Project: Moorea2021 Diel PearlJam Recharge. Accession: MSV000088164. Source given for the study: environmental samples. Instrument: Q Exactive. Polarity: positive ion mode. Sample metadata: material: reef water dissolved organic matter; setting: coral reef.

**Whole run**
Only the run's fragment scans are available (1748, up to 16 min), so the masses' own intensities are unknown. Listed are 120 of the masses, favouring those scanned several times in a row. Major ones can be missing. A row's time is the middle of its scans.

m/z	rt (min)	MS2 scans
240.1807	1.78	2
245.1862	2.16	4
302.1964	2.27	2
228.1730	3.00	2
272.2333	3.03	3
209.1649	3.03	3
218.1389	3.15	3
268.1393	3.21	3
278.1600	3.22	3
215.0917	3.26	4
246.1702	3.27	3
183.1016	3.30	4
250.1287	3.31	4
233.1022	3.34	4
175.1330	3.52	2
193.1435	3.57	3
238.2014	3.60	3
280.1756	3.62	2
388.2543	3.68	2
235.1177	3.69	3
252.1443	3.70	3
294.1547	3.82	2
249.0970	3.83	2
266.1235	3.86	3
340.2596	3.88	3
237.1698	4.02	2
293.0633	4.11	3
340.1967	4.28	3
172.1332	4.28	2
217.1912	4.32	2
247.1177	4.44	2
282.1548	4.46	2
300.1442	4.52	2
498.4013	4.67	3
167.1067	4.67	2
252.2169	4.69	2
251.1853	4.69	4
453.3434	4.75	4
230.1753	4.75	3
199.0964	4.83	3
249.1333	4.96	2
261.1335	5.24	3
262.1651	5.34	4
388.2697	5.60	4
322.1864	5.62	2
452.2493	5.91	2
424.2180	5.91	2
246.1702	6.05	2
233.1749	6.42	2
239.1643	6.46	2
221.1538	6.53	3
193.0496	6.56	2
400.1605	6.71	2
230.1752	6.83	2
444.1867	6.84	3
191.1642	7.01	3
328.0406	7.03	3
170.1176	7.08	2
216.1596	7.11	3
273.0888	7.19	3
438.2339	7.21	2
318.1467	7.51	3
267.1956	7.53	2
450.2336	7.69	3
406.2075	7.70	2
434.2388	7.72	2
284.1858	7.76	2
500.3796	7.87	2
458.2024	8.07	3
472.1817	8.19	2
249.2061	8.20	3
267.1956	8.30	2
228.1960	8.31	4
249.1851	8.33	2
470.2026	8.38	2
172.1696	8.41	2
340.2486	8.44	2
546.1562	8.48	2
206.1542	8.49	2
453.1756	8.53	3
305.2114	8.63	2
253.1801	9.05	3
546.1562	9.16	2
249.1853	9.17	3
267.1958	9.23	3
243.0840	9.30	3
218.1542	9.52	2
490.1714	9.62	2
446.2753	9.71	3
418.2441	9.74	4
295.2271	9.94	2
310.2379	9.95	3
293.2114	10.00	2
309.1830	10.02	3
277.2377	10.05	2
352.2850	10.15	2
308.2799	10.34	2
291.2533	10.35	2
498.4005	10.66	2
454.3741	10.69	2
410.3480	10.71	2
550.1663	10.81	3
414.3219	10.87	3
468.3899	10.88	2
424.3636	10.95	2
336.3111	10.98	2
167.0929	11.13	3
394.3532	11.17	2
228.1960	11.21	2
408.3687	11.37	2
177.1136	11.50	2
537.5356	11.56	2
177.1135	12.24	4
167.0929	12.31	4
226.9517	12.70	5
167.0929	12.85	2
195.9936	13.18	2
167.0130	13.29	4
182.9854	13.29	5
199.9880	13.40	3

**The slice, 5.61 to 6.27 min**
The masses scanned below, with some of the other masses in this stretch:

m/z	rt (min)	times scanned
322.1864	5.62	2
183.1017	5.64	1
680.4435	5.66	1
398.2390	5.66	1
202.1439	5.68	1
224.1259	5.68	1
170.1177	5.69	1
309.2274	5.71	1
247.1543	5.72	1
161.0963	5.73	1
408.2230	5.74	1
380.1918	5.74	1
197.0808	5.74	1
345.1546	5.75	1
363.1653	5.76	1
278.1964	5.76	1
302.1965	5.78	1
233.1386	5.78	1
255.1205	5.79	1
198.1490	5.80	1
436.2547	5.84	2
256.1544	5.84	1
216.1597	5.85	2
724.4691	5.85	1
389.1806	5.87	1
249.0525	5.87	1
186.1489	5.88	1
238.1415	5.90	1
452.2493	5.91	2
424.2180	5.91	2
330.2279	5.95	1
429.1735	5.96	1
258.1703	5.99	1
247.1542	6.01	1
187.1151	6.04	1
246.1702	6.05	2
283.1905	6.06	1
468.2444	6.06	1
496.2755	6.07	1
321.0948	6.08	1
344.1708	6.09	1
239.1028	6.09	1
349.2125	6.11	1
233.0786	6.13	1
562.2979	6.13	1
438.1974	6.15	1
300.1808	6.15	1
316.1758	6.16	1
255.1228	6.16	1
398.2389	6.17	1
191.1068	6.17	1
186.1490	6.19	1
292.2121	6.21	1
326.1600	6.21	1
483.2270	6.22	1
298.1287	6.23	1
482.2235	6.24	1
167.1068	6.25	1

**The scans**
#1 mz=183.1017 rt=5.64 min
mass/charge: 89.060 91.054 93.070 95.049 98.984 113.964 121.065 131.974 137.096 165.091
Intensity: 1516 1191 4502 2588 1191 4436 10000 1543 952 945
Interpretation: [M+H]+ of C10H14O3; best candidate, uncertain: 2-(2-phenoxyethoxy)ethanol, OCCOCCOc1ccccc1.
Peak assignments: 89.060: C4H9O2+ (loss of C6H6O); 91.054: C7H7+ (loss of C3H8O3); 93.070: C7H9+ (loss of C3H6O3); 95.049: C6H7O+ (loss of C4H8O2); 121.065: C8H9O+ (loss of C2H6O2); 137.096: C9H13O+ (loss of CH2O2); 165.091: C10H13O2+ (loss of H2O)
Ranked candidates for C10H14O3 [M+H]+: 2-(2-phenoxyethoxy)ethanol, OCCOCCOc1ccccc1, p=66%; something else, p=34%

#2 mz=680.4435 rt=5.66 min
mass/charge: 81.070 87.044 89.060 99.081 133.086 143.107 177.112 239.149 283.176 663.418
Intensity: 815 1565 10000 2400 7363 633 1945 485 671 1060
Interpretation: [M+NH4]+ of C30H62O15; a weak lead is OCCOCCOCCOCCOCCOCCOCCCCOCCOCCOCCOCCOCCOCCOCCO or something close to it. Class: Organooxygen compounds.
Peak assignments: 81.070: C6H9+; 87.044: C4H7O2+; 89.060: C4H9O2+; 99.081: C6H11O+; 133.086: C6H13O3+; 143.107: C8H15O2+; 177.112: C8H17O4+; 239.149: C10H23O6+; 283.176: C12H27O7+; 663.418: C30H63O15+ (loss of NH3)

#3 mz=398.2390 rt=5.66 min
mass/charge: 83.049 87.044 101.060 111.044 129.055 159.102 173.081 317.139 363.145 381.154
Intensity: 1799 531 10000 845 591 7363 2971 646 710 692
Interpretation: Ion C17H36NO9+, likely [M+NH4]+ of C17H32O9; structure open. This scan alone may not settle the call.
Peak assignments: 83.049: C5H7O+; 87.044: C4H7O2+; 101.060: C5H9O2+; 111.044: C6H7O2+; 129.055: C6H9O3+; 159.102: C8H15O3+; 173.081: C8H13O4+

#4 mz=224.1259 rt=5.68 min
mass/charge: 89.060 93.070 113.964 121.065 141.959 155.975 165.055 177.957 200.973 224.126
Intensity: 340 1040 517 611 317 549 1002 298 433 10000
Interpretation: Ion formula C10H19NNaO3+; adduct and structure open. This ion alone may not settle the call.

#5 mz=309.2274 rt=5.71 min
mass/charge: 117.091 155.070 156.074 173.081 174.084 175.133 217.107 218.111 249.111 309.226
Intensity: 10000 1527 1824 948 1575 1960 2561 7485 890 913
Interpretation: Ion C15H33O6+, likely [M+H]+ of C15H32O6; structure open.
Peak assignments: 117.091: C6H13O2+; 155.070: C8H11O3+; 175.133: C9H19O3+; 309.226: C15H33O6+ (precursor)
Ranked candidates for C15H32O6 [M+H]+: PPG (5), CC(O)COC(C)COC(C)COC(C)COC(C)CO, p=20%; CC(O)COC(C)COCC(C)OCC(C)OCC(C)O, p=6%; CC(O)COCC(C)OC(C)COCC(C)OC(C)CO, p=4%; something else, p=70%

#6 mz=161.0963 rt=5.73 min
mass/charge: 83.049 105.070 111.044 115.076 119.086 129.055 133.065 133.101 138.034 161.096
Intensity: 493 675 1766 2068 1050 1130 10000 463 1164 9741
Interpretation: Ion formula C11H13O+; adduct and structure open.
Peak assignments: 83.049: C5H7O+ (loss of C6H6); 105.070: C8H9+ (loss of C3H4O); 119.086: C9H11+ (loss of C2H2O); 133.065: C9H9O+ (loss of C2H4); 133.101: C10H13+ (loss of CO); 161.096: C11H13O+ (precursor)

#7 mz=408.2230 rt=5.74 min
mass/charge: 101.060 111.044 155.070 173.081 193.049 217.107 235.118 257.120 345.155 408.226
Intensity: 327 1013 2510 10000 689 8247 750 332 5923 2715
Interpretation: Ion C18H34NO9+, likely [M+NH4]+ of C18H30O9; structure open.
Peak assignments: 111.044: C6H7O2+; 155.070: C8H11O3+; 173.081: C8H13O4+; 193.049: C10H9O4+; 217.107: C10H17O5+; 235.118: C10H19O6+; 345.155: C16H25O8+; 408.226: C18H34NO9+ (precursor)

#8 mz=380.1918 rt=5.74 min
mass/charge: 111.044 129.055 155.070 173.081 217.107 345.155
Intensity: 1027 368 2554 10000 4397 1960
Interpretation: Likely O=C(O)CCCCC(=O)OCCOCCOC(=O)CCCCC(=O)O (C16H26O9, [M+NH4]+). Class: Carboxylic acids and derivatives.
Peak assignments: 111.044: C6H7O2+; 155.070: C8H11O3+; 173.081: C8H13O4+; 217.107: C10H17O5+; 345.155: C16H25O8+ (loss of H2O + NH3)
Ranked candidates for C16H26O9 [M+NH4]+: O=C(O)CCCCC(=O)OCCOCCOC(=O)CCCCC(=O)O, p=79%; something else, p=21%

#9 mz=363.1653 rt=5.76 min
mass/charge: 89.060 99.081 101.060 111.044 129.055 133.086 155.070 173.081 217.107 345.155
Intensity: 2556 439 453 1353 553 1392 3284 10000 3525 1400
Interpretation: Elutes with scan 8, and the two masses fit one molecule, C16H26O9, as [M+NH4]+ there and [M+H]+ here. [M+H]+ of C16H26O9; best candidate, uncertain: O=C(O)CCCCC(=O)OCCOCCOC(=O)CCCCC(=O)O.
Peak assignments: 89.060: C4H9O2+; 99.081: C6H11O+; 101.060: C5H9O2+; 111.044: C6H7O2+; 129.055: C6H9O3+; 133.086: C6H13O3+; 155.070: C8H11O3+; 173.081: C8H13O4+; 217.107: C10H17O5+; 345.155: C16H25O8+ (loss of H2O)
Ranked candidates for C16H26O9 [M+H]+: O=C(O)CCCCC(=O)OCCOCCOC(=O)CCCCC(=O)O, p=55%; something else, p=45%

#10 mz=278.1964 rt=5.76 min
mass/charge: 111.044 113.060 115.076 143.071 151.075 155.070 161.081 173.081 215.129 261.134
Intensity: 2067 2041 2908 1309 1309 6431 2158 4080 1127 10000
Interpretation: Ion formula C13H28NO5+; adduct and structure open. This scan alone may not settle the call. Some main peaks are unassigned, so the spectrum may be mixed.

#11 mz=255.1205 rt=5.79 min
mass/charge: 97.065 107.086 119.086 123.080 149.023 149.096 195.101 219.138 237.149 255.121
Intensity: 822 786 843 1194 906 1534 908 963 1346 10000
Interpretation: Ion formula probably C11H20NaO5+.
Peak assignments: 97.065: C6H9O+; 107.086: C8H11+; 119.086: C9H11+; 123.080: C8H11O+; 149.096: C10H13O+; 195.101: C11H15O3+; 255.121: C11H20NaO5+ (precursor)

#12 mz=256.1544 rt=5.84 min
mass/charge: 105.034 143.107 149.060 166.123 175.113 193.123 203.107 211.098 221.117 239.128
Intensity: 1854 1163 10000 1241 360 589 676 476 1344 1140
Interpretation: Ion C13H22NO4+, likely [M+NH4]+ of C13H18O4; structure open. Some main peaks are unassigned, so the spectrum may be mixed.

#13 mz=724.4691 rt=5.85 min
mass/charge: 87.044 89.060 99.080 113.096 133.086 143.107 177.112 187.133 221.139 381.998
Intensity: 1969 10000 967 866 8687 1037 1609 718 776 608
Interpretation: Ion formula probably C32H70NO16+.
Peak assignments: 87.044: C4H7O2+; 89.060: C4H9O2+; 99.080: C6H11O+; 113.096: C7H13O+; 133.086: C6H13O3+; 143.107: C8H15O2+; 177.112: C8H17O4+; 187.133: C10H19O3+; 221.139: C10H21O5+
Ranked candidates for C32H66O16 [M+NH4]+: OCCOCCOCCOCCOCCOCCOCCOCCCCOCCOCCOCCOCCOCCOCCOCCO (in silico), p=11%; CCOCCOCCOCCOCCOCCOCCOCCOCCOCCOCCOCCOCCOCCOCCOCCO, p=4%; something else, p=85%

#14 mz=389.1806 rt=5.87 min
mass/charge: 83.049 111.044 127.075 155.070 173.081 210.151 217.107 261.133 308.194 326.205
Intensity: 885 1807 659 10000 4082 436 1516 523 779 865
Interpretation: [M+H]+ of C18H28O9; best candidate, uncertain: 1,4,7,14,17-pentaoxacyclotricosane-8,13,18,23-tetrone, O=C1CCCCC(=O)OCCOC(=O)CCCCC(=O)OCCOCCO1.
Peak assignments: 83.049: C5H7O+; 111.044: C6H7O2+; 127.075: C7H11O2+; 155.070: C8H11O3+; 173.081: C8H13O4+; 217.107: C10H17O5+; 261.133: C12H21O6+
Ranked candidates for C18H28O9 [M+H]+: 1,4,7,14,17-pentaoxacyclotricosane-8,13,18,23-tetrone, O=C1CCCCC(=O)OCCOC(=O)CCCCC(=O)OCCOCCO1, p=62%; something else, p=38%

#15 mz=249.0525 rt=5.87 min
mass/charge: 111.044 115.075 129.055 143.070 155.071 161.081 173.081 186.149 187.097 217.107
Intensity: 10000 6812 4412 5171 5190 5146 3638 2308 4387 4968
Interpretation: Tentative formulas, best first: C9H14O6P+ 0.41. Small ions: 161.081 C7H13O4+, 155.071 C8H11O3+, 143.070 C7H11O3+, 129.055 C6H9O3+, 115.075 C6H11O2+, 111.044 C6H7O2+.

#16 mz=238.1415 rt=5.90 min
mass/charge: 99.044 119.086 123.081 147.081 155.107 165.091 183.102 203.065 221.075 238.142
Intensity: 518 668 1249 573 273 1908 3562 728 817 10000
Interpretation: Ion formula C11H21NNaO3+; adduct and structure open. This ion alone may not settle the call.
Peak assignments: 99.044: C5H7O2+; 119.086: C9H11+; 123.081: C8H11O+; 147.081: C10H11O+; 155.107: C9H15O2+ (loss of C2H6NNaO); 165.091: C10H13O2+; 183.102: C10H15O3+; 238.142: C11H21NNaO3+ (precursor)

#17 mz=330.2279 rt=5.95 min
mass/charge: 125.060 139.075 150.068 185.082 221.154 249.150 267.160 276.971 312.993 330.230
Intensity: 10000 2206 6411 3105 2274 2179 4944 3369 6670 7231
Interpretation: Small ions: 125.060 C7H9O2+.

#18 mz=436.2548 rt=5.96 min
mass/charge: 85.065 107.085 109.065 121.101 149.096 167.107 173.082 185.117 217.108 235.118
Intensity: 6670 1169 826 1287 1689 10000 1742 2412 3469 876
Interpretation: Ion C20H38NO9+, likely [M+NH4]+ of C20H34O9; structure open.
Peak assignments: 85.065: C5H9O+; 107.085: C8H11+; 109.065: C7H9O+; 121.101: C9H13+; 149.096: C10H13O+; 167.107: C10H15O2+; 173.082: C8H13O4+; 185.117: C10H17O3+; 217.108: C10H17O5+; 235.118: C10H19O6+

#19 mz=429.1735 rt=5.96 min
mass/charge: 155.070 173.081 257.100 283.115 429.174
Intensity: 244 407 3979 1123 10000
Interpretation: [M+Na]+ of C18H30O10; a weak lead is O=C(O)CCCCC(=O)OCCOCCOCCOC(=O)CCCCC(=O)O or something close to it.
Peak assignments: 155.070: C8H11O3+; 173.081: C8H13O4+; 257.100: C10H18NaO6+; 283.115: C12H20NaO6+; 429.174: C18H30NaO10+ (precursor)
Ranked candidates for C18H30O10 [M+Na]+: O=C(O)CCCCC(=O)OCCOCCOCCOC(=O)CCCCC(=O)O, p=38%; something else, p=62%

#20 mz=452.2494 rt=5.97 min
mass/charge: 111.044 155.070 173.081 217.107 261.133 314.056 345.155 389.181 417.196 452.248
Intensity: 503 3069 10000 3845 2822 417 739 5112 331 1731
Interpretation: Ion C20H38NO10+, likely [M+NH4]+ of C20H34O10; structure open.
Peak assignments: 111.044: C6H7O2+; 155.070: C8H11O3+; 173.081: C8H13O4+; 217.107: C10H17O5+; 261.133: C12H21O6+; 389.181: C18H29O9+; 452.248: C20H38NO10+ (precursor)

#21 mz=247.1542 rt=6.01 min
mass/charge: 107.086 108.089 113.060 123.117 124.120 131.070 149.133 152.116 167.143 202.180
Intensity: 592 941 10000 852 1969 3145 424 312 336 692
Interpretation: Ion C12H23O5+, likely [M+H]+ of C12H22O5; structure open.
Peak assignments: 107.086: C8H11+; 113.060: C6H9O2+; 123.117: C9H15+; 131.070: C6H11O3+; 149.133: C11H17+

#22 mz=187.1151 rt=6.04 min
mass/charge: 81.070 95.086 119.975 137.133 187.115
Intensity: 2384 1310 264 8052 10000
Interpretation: Ion C10H19OS+, likely [M+H]+ of C10H18OS; structure open.
Peak assignments: 81.070: C6H9+; 95.086: C7H11+ (loss of C3H8OS); 137.133: C10H17+ (loss of H2OS); 187.115: C10H19OS+ (precursor)
Ranked candidates for C10H18OS [M+H]+: 1,7,7-trimethyl-2-sulfanyloxybicyclo[2.2.1]heptane, CC1(C)C2CCC1(C)C(OS)C2, p=10%; 2-hydroxysulfanyl-1,7,7-trimethylbicyclo[2.2.1]heptane, CC1(C)C2CCC1(C)C(SO)C2, p=9%; something else, p=81%

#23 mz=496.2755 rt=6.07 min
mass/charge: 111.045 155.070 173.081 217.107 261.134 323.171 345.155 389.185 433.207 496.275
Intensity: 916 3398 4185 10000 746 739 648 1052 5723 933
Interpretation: Ion C22H42NO11+, likely [M+NH4]+ of C22H38O11; structure open.
Peak assignments: 111.045: C6H7O2+; 155.070: C8H11O3+; 173.081: C8H13O4+; 217.107: C10H17O5+; 261.134: C12H21O6+; 323.171: C14H27O8+; 433.207: C20H33O10+; 496.275: C22H42NO11+ (precursor)

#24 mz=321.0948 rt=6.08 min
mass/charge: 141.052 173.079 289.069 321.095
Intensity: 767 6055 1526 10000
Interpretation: Ion C14H18NaO7+, likely [M+Na]+ of C14H18O7; structure open. Class: Benzene and substituted derivatives.
Peak assignments: 141.052: C5H10NaO3+; 173.079: C6H14NaO4+; 289.069: C13H14NaO6+ (loss of CH4O); 321.095: C14H18NaO7+ (precursor)
Ranked candidates for C14H18O7 [M+Na]+: 2-[2-(2,2-dimethoxyethoxy)ethoxycarbonyl]benzoic acid, COC(COCCOC(=O)c1ccccc1C(=O)O)OC, p=8%; COC(OC)(OC)C(C)OC(=O)c1ccccc1C(=O)O (in silico), p=7%; something else, p=85%

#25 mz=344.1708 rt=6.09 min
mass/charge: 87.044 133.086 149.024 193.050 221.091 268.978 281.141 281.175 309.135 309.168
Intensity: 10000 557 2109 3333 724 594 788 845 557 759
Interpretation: Small ions: 133.086 C6H13O3+, 87.044 C4H7O2+.

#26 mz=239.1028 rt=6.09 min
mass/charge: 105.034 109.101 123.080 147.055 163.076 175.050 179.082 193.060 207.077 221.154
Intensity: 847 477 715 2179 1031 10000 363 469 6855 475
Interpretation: Ion C11H15N2O4+, likely [M+H]+ of C11H14N2O4; structure open. Class: Benzene and substituted derivatives.
Peak assignments: 105.034: C7H5O+; 109.101: C8H13+; 123.080: C8H11O+; 147.055: C8H7N2O+ (loss of C3H8O3); 163.076: C10H11O2+ (loss of CH4N2O2); 175.050: C9H7N2O2+; 193.060: C9H9N2O3+ (loss of C2H6O); 207.077: C10H11N2O3+ (loss of CH4O)
Ranked candidates for C11H14N2O4 [M+H]+: Obtucarbamate A, COC(=O)Nc1ccc(C)c(NC(=O)OC)c1, p=18%; Obtucarbamate B, COC(=O)Nc1cccc(NC(=O)OC)c1C, p=7%; something else, p=75%

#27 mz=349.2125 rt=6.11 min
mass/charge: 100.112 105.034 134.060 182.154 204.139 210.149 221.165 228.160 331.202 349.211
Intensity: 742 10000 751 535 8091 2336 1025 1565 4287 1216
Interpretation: Ion C19H29N2O4+, likely [M+H]+ of C19H28N2O4; structure open.
Peak assignments: 100.112: C6H14N+; 105.034: C7H5O+; 134.060: C8H8NO+; 182.154: C11H20NO+; 204.139: C13H18NO+; 210.149: C12H20NO2+; 221.165: C13H21N2O+; 228.160: C12H22NO3+; 331.202: C19H27N2O3+ (loss of H2O); 349.211: C19H29N2O4+ (precursor)
Ranked candidates for C19H28N2O4 [M+H]+: O=C(O)CCCCC(=O)NCCCCCCNC(=O)c1ccccc1 (in silico), p=15%; something else, p=85%

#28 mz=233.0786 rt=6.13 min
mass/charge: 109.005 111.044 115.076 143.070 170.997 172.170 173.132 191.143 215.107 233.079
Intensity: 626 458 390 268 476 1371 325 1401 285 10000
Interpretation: Ion formula probably C11H14NaO4+. This scan alone may not settle the call.

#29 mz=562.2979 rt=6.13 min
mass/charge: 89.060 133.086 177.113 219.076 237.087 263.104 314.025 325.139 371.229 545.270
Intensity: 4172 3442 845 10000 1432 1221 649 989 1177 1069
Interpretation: Precursor loses NH3 to 545.270. Small ions: 133.086 C6H13O3+, 89.060 C4H9O2+.

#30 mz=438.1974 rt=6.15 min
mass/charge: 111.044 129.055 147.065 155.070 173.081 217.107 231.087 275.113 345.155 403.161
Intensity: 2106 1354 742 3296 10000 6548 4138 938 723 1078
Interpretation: Precursor loses H2O + NH3 to 403.161. Small ions: 173.081 C8H13O4+, 155.070 C8H11O3+, 147.065 C6H11O4+, 129.055 C6H9O3+, 111.044 C6H7O2+.

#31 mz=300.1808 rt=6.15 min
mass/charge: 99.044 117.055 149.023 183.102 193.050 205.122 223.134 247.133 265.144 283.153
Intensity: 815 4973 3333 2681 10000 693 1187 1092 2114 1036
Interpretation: Ion formula probably C15H26NO5+.
Peak assignments: 99.044: C5H7O2+; 117.055: C5H9O3+; 149.023: C8H5O3+; 183.102: C10H15O3+; 205.122: C13H17O2+; 223.134: C13H19O3+ (loss of C2H7NO2); 247.133: C15H19O3+ (loss of 2 H2O + NH3); 265.144: C15H21O4+ (loss of H2O + NH3); 283.153: C15H23O5+ (loss of NH3)
Ranked candidates for C15H22O5 [M+NH4]+: Pleurospiroketal A, C=C1C2CCC(C)(O)C(O)C2OC12OC(C)(C)CC2=O, p=14%; CC1CCC2C(C)C(=O)OC2C(C)(C=O)C1CC(=O)O, p=5%; something else, p=81%

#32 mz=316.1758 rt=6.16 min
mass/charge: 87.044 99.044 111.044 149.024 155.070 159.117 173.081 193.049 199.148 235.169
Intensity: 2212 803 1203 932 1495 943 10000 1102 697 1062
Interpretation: Ion formula probably C15H26NO6+.
Peak assignments: 87.044: C4H7O2+; 99.044: C5H7O2+; 111.044: C6H7O2+; 149.024: C8H5O3+; 155.070: C8H11O3+; 159.117: C12H15+; 173.081: C8H13O4+

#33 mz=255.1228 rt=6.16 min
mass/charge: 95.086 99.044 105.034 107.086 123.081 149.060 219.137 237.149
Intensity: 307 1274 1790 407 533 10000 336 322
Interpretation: [M+H]+ of C13H18O5; best candidate, uncertain: 2-[2-(2-hydroxyethoxy)ethoxy]ethyl benzoate, O=C(OCCOCCOCCO)c1ccccc1.
Peak assignments: 99.044: C5H7O2+; 105.034: C7H5O+; 107.086: C8H11+; 123.081: C8H11O+; 149.060: C9H9O2+
Ranked candidates for C13H18O5 [M+H]+: 2-[2-(2-hydroxyethoxy)ethoxy]ethyl benzoate, O=C(OCCOCCOCCO)c1ccccc1, p=56%; something else, p=44%

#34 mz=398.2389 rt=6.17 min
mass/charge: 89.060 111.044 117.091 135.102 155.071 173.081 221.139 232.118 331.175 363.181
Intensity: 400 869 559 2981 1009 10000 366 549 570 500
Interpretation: Ion formula probably C17H36NO9+.
Peak assignments: 89.060: C4H9O2+; 111.044: C6H7O2+; 117.091: C6H13O2+; 135.102: C6H15O3+; 155.071: C8H11O3+; 173.081: C8H13O4+; 331.175: C16H27O7+

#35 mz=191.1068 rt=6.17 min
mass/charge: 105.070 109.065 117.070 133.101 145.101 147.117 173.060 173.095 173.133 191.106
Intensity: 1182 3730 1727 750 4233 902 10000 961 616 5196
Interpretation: Ion formula C12H15O2+; adduct and structure open.
Peak assignments: 105.070: C8H9+ (loss of C4H6O2); 109.065: C7H9O+ (loss of C5H6O); 117.070: C9H9+ (loss of C3H6O2); 133.101: C10H13+ (loss of C2H2O2); 145.101: C11H13+ (loss of CH2O2); 147.117: C11H15+ (loss of CO2); 173.095: C12H13O+ (loss of H2O); 191.106: C12H15O2+ (precursor)

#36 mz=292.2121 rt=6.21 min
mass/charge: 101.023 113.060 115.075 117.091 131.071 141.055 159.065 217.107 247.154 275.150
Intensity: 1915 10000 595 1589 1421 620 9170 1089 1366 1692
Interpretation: Ion C14H30NO5+, likely [M+NH4]+ of C14H26O5; structure open.
Peak assignments: 101.023: C4H5O3+; 113.060: C6H9O2+; 115.075: C6H11O2+; 117.091: C6H13O2+; 131.071: C6H11O3+; 141.055: C7H9O3+; 159.065: C7H11O4+; 247.154: C12H23O5+ (loss of C2H7N)

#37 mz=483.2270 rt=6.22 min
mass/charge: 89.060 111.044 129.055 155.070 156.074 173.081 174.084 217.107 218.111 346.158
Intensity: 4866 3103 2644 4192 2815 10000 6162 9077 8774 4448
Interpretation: Small ions: 173.081 C8H13O4+, 155.070 C8H11O3+, 129.055 C6H9O3+, 111.044 C6H7O2+, 89.060 C4H9O2+.

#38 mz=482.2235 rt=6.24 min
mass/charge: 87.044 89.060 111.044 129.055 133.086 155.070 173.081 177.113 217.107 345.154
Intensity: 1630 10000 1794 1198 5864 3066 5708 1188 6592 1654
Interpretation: Tentative formulas, best first: C20H36NO12+ 0.90. If right, neutral C20H32O12, [M+NH4]+. Under C20H36NO12+: peaks explained: 345.154 C16H25O8+, 217.107 C10H17O5+, 177.113 C8H17O4+, 173.081 C8H13O4+, 155.070 C8H11O3+, 133.086 C6H13O3+, 129.055 C6H9O3+, 111.044 C6H7O2+, 89.060 C4H9O2+, 87.044 C4H7O2+.

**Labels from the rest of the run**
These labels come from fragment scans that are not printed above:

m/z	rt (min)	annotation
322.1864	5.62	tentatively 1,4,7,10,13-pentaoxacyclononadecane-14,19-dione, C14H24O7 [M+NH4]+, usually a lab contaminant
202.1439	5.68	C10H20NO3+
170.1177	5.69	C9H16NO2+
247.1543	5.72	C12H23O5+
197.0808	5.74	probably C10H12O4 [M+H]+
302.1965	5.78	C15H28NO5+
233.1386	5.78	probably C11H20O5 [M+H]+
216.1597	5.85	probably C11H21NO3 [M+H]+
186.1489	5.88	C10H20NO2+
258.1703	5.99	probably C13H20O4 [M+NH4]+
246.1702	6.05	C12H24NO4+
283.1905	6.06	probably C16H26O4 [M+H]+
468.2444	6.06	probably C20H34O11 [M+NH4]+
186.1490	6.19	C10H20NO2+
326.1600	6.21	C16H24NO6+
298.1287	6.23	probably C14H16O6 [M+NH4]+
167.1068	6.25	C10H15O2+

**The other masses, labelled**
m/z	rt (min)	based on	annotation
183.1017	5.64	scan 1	tentatively 2-(2-phenoxyethoxy)ethanol, C10H14O3 [M+H]+, usually a lab contaminant
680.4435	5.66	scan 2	tentatively OCCOCCOCCOCCOCCOCCOCCCCOCCOCCOCCOCCOCCOCCOCCO or an isomer, C30H62O15 [M+NH4]+, usually a lab contaminant
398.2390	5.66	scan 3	probably C17H32O9 [M+NH4]+
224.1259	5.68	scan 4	probably C10H19NNaO3+
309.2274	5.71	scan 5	probably C15H32O6 [M+H]+
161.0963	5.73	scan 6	C11H13O+
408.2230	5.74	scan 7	probably C18H30O9 [M+NH4]+
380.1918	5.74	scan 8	likely O=C(O)CCCCC(=O)OCCOCCOC(=O)CCCCC(=O)O, C16H26O9 [M+NH4]+, usually a lab contaminant
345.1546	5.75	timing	probably [M+H-H2O]+ of the molecule that gives 380.1918 (likely O=C(O)CCCCC(=O)OCCOCCOC(=O)CCCCC(=O)O), usually a lab contaminant
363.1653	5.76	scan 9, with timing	probably [M+H]+ of the molecule that gives 380.1918 (likely O=C(O)CCCCC(=O)OCCOCCOC(=O)CCCCC(=O)O), usually a lab contaminant
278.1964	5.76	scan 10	probably C13H28NO5+ (the spectrum may be mixed)
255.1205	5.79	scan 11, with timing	probably [M+Na]+ of the molecule that gives 233.1386 (C11H20O5)
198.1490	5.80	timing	probably [M+H-H2O]+ of the molecule that gives 216.1597 (C11H21NO3)
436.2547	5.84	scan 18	probably C20H34O9 [M+NH4]+
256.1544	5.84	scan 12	probably C13H18O4 [M+NH4]+ (the spectrum may be mixed)
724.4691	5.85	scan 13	tentatively C32H70NO16+, in a PEG-type series, so probably a contaminant
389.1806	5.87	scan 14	tentatively 1,4,7,14,17-pentaoxacyclotricosane-8,13,18,23-tetrone, C18H28O9 [M+H]+, usually a lab contaminant
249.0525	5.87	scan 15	unknown
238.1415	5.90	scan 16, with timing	probably [M+Na]+ of the molecule that gives 216.1597 (C11H21NO3)
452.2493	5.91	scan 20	probably C20H34O10 [M+NH4]+
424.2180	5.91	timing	probably [M+NH4]+ of the molecule that gives 429.1735 (tentatively O=C(O)CCCCC(=O)OCCOCCOCCOC(=O)CCCCC(=O)O or an isomer), usually a lab contaminant
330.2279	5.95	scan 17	unknown
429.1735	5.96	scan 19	tentatively O=C(O)CCCCC(=O)OCCOCCOCCOC(=O)CCCCC(=O)O or an isomer, C18H30O10 [M+Na]+, usually a lab contaminant
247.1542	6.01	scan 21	probably C12H22O5 [M+H]+
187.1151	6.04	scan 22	probably C10H18OS [M+H]+
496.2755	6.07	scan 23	probably C22H38O11 [M+NH4]+
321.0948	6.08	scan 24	probably C14H18O7 [M+Na]+
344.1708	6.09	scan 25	unknown
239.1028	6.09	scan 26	probably C11H14N2O4 [M+H]+
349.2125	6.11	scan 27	probably C19H28N2O4 [M+H]+
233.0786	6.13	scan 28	tentatively C11H14NaO4+
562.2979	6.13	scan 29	unknown
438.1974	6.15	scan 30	unknown
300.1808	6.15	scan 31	tentatively C15H26NO5+
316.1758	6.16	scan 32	tentatively C15H26NO6+
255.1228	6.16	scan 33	tentatively 2-[2-(2-hydroxyethoxy)ethoxy]ethyl benzoate, C13H18O5 [M+H]+, usually a lab contaminant
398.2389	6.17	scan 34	tentatively C17H36NO9+
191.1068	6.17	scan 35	C12H15O2+
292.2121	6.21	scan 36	probably C14H26O5 [M+NH4]+
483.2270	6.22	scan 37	unknown
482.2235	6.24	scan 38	unknown

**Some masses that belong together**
- At 5.74 min, 3 masses probably come from one molecule, likely O=C(O)CCCCC(=O)OCCOCCOC(=O)CCCCC(=O)O (C16H26O9), usually a lab contaminant: 380.1918 [M+NH4]+, 363.1653 [M+H]+ and 345.1546 [M+H-H2O]+.
- At 5.78 min, 2 masses probably come from one molecule, C11H20O5: 233.1386 [M+H]+ and 255.1205 [M+Na]+.
- At 5.85 min, 3 masses probably come from one molecule, C11H21NO3: 216.1597 [M+H]+, 238.1415 [M+Na]+ and 198.1490 [M+H-H2O]+.
- At 5.96 min, 2 masses probably come from one molecule, tentatively O=C(O)CCCCC(=O)OCCOCCOCCOC(=O)CCCCC(=O)O or an isomer (C18H30O10), usually a lab contaminant: 429.1735 [M+Na]+ and 424.2180 [M+NH4]+.